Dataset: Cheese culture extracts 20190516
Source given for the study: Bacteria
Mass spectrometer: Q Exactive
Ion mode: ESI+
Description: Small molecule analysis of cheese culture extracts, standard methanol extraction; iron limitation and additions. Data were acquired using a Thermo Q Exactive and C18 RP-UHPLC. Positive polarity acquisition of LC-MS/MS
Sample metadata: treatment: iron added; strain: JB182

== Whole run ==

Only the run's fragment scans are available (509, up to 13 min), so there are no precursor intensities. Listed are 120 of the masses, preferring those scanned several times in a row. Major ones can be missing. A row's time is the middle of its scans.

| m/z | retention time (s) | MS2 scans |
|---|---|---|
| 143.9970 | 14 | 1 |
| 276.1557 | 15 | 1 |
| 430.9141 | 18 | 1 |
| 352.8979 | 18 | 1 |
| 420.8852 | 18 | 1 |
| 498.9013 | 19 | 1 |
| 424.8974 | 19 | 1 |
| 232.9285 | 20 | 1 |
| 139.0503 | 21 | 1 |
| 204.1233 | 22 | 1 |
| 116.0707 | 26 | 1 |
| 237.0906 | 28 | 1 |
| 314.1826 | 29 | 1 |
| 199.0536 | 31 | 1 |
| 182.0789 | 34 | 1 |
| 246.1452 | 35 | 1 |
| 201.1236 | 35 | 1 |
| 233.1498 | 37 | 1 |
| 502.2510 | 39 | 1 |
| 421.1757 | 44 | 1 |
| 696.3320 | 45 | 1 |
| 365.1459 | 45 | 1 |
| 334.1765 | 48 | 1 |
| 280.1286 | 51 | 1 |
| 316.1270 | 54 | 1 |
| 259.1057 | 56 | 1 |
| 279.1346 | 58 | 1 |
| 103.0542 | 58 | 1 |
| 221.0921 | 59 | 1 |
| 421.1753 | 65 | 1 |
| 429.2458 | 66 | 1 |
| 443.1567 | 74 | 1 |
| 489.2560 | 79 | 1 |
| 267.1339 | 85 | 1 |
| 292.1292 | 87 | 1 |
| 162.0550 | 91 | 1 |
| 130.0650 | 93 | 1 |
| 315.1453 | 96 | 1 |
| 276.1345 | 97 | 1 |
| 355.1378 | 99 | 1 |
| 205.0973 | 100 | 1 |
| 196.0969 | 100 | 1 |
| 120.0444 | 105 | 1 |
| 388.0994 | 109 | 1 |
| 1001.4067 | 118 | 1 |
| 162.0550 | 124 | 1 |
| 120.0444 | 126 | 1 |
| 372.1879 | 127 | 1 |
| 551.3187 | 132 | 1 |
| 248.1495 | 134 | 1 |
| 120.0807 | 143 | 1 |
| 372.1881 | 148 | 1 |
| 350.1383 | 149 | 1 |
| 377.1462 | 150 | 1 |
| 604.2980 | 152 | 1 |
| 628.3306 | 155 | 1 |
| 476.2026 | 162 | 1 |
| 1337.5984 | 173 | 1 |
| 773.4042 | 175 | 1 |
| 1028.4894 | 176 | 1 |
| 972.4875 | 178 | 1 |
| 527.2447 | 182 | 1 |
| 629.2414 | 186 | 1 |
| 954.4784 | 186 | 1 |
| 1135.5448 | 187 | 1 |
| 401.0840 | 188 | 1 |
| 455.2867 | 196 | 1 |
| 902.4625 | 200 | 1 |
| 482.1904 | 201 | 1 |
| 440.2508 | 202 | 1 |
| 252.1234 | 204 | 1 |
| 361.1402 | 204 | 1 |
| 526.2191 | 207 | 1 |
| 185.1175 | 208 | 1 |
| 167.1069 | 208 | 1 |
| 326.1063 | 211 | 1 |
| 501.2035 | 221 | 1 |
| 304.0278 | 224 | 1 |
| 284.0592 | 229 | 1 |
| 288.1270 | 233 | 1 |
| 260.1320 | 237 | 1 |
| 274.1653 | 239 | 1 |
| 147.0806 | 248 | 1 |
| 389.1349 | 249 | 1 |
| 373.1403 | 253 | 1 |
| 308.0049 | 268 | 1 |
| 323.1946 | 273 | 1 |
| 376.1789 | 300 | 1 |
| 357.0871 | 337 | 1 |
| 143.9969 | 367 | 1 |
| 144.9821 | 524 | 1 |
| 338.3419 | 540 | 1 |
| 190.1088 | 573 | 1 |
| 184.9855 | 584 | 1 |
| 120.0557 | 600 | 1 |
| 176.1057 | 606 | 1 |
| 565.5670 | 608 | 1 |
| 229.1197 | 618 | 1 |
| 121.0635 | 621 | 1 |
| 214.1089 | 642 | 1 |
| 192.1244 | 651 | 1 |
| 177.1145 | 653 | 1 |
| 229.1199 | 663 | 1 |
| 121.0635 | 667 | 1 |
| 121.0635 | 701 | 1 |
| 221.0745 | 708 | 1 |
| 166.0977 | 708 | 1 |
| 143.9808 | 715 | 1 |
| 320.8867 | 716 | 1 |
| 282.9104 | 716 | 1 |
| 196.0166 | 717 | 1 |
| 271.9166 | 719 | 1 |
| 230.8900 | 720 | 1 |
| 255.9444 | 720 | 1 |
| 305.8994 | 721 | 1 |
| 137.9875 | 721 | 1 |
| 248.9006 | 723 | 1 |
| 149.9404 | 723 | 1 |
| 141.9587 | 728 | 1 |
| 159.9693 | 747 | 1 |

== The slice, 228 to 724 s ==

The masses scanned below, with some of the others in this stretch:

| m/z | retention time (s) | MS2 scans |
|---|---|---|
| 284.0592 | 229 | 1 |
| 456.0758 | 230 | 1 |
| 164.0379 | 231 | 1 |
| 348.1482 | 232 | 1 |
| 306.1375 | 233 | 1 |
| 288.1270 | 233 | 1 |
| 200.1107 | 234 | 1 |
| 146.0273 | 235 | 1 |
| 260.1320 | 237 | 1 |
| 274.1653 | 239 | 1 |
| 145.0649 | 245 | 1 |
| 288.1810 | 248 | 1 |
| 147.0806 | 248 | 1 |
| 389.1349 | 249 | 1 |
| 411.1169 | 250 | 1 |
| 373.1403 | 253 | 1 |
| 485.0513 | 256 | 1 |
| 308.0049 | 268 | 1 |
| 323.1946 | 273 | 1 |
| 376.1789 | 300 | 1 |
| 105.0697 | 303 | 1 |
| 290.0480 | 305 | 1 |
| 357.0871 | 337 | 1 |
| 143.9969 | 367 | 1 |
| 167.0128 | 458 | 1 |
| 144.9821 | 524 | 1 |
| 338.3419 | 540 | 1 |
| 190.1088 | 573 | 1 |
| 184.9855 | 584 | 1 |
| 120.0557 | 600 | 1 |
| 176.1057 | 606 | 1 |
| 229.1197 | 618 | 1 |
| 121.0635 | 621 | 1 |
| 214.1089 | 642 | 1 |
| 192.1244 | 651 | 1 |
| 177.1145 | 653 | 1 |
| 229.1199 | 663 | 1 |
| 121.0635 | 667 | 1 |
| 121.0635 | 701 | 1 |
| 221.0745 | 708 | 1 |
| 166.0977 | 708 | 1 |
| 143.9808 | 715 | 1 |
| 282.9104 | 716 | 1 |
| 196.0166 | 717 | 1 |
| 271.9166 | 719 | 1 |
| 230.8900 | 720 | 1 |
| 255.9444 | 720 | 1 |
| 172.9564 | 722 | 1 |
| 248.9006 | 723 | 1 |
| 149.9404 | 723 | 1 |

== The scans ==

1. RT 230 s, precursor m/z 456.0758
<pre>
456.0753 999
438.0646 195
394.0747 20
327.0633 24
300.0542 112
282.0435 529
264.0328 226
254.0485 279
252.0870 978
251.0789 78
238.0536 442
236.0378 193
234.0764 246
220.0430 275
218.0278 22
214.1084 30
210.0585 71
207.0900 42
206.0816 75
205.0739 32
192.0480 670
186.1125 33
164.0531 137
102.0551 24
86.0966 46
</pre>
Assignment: Precursor loses H2O to 438.0646. Ranked ion formulas (unconfirmed): C22H18NO8S+, score 0.54. If C22H18NO8S+: fragment formulas: 282.0435 C12H12NO5S+, 238.0536 C11H12NO3S+, 192.0480 C10H10NOS+.

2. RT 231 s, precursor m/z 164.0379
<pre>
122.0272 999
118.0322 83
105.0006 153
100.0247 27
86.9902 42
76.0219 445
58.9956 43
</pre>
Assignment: Assigned product ions: 122.0272 C3H8NO2S+, 118.0322 C4H8NOS+, 105.0006 C3H5O2S+, 86.9902 C3H3OS+, 76.0219 C2H6NS+, 58.9956 C2H3S+. Level 2: N-acetyl-l-cysteine | C5H9NO3S | [M+H]+ | CC(O)=NC(CS)C(=O)O Isomers are not excluded. Class: Organic acids and derivatives > Carboxylic acids and derivatives.

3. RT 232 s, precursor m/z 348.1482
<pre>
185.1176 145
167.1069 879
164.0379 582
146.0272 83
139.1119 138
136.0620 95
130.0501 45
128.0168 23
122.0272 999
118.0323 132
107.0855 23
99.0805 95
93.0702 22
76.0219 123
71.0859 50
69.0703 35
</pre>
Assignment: Fragments: 167.1069 C10H15O2+, 164.0379 C5H10NO3S+, 122.0272 C3H8NO2S+. Ion C15H26NO6S+, likely [M+H]+ of C15H25NO6S; structure open. Class: Carboxylic acids and derivatives.

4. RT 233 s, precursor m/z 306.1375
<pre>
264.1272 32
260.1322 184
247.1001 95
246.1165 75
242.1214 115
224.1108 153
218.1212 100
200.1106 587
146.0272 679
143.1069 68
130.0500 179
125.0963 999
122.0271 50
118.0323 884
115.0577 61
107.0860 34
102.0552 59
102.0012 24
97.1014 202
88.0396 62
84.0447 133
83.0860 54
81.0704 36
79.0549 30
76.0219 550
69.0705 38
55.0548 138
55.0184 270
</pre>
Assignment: Ion C13H24NO5S+, likely [M+H]+ of C13H23NO5S; structure open. Class: Carboxylic acids and derivatives.

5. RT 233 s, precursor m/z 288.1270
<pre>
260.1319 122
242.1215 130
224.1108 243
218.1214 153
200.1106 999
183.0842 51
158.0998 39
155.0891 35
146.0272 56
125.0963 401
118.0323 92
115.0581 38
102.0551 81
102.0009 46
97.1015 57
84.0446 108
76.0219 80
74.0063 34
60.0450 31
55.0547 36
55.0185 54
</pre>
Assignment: Elutes with scan 4, and together they fit one molecule, C13H23NO5S, as [M+H]+ there and [M+H-H2O]+ here. So this ion is probably C13H22NO4S+.

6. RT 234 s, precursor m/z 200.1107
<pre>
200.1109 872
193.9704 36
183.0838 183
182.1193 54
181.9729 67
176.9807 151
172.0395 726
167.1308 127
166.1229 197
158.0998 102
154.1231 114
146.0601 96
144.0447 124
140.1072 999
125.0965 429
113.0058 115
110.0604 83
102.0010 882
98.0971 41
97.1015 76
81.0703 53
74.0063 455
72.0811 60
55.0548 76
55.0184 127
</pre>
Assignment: Ion formula C10H18NOS+; adduct and structure open.

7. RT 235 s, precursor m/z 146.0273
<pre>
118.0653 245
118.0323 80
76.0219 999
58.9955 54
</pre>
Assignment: Ion formula C5H8NO2S+; adduct and structure open.
Structure candidates, most likely first:
0.17 N-acetyl-l-cysteine, CC(=O)NC(CS)C(=O)O as [M+H-H2O]+
0.05 2-methyl-4-(sulfanylmethyl)-4H-1,3-oxazol-5-one, CC1=NC(CS)C(=O)O1 as [M+H]+
0.78 not listed

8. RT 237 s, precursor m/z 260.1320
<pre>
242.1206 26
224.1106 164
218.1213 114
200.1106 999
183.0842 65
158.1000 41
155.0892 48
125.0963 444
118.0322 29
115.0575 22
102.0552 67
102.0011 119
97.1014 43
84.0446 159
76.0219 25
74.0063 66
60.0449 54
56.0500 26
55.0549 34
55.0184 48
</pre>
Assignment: Assigned ions: 224.1106 C12H18NOS+, 200.1106 C10H18NOS+, 125.0963 C8H13O+, 84.0446 C4H6NO+. Ion formula C12H22NO3S+; adduct and structure open.

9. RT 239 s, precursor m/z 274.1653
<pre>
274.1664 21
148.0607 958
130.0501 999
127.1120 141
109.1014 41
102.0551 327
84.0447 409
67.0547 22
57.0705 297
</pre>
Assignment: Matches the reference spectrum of Glu-C8:0. Formula C13H23NO5, ion [M+H]+, structure CCCCCCCC(=O)NC(CCC(=O)O)C(=O)O. Regioisomers cannot be ruled out by MS2.

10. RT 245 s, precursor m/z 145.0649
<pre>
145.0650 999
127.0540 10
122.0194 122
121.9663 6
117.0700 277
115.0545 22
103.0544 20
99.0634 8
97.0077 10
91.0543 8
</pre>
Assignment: Fragments: 117.0700 C9H9+, 115.0545 C9H7+, 103.0544 C8H7+. Ion formula C10H9O+; adduct and structure open.

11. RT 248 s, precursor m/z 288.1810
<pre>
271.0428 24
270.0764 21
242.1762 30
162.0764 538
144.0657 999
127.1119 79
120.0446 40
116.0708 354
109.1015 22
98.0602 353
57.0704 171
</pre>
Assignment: Ion C14H26NO5+, likely [M+H]+ of C14H25NO5; structure open. Class: Carboxylic acids and derivatives.
Structure candidates for C14H25NO5 [M+H]+, most likely first:
0.11 aminoadipic-acid-C8:0, CCCCCCCC(=O)NC(CCCC(=O)O)C(=O)O (in silico)
0.89 not listed

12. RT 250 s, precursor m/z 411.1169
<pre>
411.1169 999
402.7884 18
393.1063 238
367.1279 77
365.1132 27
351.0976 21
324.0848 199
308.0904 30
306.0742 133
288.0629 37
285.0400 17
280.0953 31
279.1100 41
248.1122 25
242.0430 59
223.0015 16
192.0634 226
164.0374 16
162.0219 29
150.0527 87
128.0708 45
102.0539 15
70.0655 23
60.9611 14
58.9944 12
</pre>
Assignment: Precursor loses H2O to 393.1063, CO2 to 367.1279. Tentative composition C19H20N2NaO7+. Another ion of the same compound would help confirm this.

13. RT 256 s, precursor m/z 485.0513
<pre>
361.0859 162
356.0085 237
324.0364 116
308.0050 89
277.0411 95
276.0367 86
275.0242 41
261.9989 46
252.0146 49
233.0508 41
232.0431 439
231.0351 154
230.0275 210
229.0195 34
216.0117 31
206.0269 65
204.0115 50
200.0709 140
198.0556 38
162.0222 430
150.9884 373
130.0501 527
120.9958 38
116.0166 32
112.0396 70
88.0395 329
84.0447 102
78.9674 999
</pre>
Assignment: Precursor loses C5H7NO3 to 356.0085. Low-mass fragments fit 130.0501 C5H8NO3+, 112.0396 C5H6NO2+, 88.0395 C3H6NO2+, 84.0447 C4H6NO+.

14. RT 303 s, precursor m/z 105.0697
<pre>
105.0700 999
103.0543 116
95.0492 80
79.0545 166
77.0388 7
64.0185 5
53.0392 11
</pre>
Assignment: Assigned ions: 79.0545 C6H7+, 53.0392 C4H5+. Ion formula C8H9+; adduct and structure open.

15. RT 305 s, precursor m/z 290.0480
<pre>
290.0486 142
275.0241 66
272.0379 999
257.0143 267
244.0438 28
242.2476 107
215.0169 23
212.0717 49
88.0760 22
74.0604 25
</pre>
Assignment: Precursor loses H2O to 272.0379. Assigned product ions: 272.0379 C14H10NO3S+, 212.0717 C13H10NO2+. Ion C14H12NO4S+, likely [M+H]+ of C14H11NO4S; structure open.

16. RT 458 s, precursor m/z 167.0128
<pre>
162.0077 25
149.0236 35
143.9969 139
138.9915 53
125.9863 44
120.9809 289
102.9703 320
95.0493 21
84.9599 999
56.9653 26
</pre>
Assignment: Reads as inorganic or metal-containing ion.

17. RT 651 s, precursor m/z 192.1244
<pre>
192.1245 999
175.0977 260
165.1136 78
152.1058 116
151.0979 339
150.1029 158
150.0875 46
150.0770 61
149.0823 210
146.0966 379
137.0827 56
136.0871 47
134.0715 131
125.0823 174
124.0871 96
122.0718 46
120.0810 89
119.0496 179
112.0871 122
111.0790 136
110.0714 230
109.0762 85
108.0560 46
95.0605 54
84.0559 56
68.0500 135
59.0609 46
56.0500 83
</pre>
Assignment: Precursor loses NH3 to 175.0977, HCN to 165.1136, C3H6 to 150.0770. Assigned product ions: 175.0977 C9H11N4+, 151.0979 C7H11N4+, 110.0714 C5H8N3+. Ion formula C9H14N5+; adduct and structure open.

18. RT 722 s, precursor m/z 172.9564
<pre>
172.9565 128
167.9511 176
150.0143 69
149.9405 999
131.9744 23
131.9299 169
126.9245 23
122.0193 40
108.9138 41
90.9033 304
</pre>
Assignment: Reads as inorganic or metal-containing ion.

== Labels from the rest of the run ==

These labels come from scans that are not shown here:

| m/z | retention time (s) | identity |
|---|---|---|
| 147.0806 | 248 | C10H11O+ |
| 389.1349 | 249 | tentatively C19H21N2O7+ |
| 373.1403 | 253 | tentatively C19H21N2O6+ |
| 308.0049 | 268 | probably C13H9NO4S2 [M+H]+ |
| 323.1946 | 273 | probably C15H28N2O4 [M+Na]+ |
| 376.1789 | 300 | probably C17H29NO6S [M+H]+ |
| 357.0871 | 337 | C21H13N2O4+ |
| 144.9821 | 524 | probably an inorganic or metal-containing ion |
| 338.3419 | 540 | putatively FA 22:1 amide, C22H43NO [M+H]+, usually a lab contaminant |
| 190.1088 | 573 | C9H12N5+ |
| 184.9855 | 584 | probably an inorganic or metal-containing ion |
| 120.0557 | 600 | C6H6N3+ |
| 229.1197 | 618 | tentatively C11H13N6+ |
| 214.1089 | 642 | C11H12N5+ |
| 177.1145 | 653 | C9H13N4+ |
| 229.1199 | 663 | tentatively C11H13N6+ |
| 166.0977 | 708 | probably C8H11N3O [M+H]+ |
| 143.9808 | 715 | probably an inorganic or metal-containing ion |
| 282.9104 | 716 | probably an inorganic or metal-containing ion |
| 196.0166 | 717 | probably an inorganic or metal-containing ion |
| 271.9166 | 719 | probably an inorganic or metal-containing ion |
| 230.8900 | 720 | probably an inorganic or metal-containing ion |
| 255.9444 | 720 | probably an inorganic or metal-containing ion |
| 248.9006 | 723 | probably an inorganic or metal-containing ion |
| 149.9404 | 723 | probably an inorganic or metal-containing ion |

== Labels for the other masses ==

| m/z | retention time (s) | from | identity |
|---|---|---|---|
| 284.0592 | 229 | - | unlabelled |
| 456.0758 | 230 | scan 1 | unlabelled |
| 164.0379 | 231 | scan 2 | putatively N-acetyl-l-cysteine, C5H9NO3S [M+H]+ |
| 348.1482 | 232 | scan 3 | probably C15H25NO6S [M+H]+ |
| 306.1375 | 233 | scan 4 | probably C13H23NO5S [M+H]+ |
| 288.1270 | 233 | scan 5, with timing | probably [M+H-H2O]+ of the molecule that gives 306.1375 (C13H23NO5S) |
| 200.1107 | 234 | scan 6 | C10H18NOS+ |
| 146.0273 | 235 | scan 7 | C5H8NO2S+ |
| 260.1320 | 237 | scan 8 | C12H22NO3S+ |
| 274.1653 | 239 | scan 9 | putatively Glu-C8:0, C13H23NO5 [M+H]+ |
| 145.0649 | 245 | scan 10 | C10H9O+ |
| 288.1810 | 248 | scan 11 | probably C14H25NO5 [M+H]+ |
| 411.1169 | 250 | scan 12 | tentatively C19H20N2NaO7+ |
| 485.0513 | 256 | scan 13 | unlabelled |
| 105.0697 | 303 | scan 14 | probably C8H9+ |
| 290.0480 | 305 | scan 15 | probably C14H11NO4S [M+H]+ |
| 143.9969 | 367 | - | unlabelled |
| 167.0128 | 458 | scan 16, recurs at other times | probably an inorganic or metal-containing ion (perhaps background, or a peak's tail) |
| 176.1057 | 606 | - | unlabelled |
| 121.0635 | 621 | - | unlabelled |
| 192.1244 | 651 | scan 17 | C9H14N5+ |
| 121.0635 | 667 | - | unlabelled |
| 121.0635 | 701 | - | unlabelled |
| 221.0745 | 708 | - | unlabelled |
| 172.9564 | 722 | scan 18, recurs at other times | probably an inorganic or metal-containing ion (perhaps background, or a peak's tail) |

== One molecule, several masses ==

- At 233 s, 2 masses probably come from one molecule, C13H23NO5S: 306.1375 [M+H]+ and 288.1270 [M+H-H2O]+.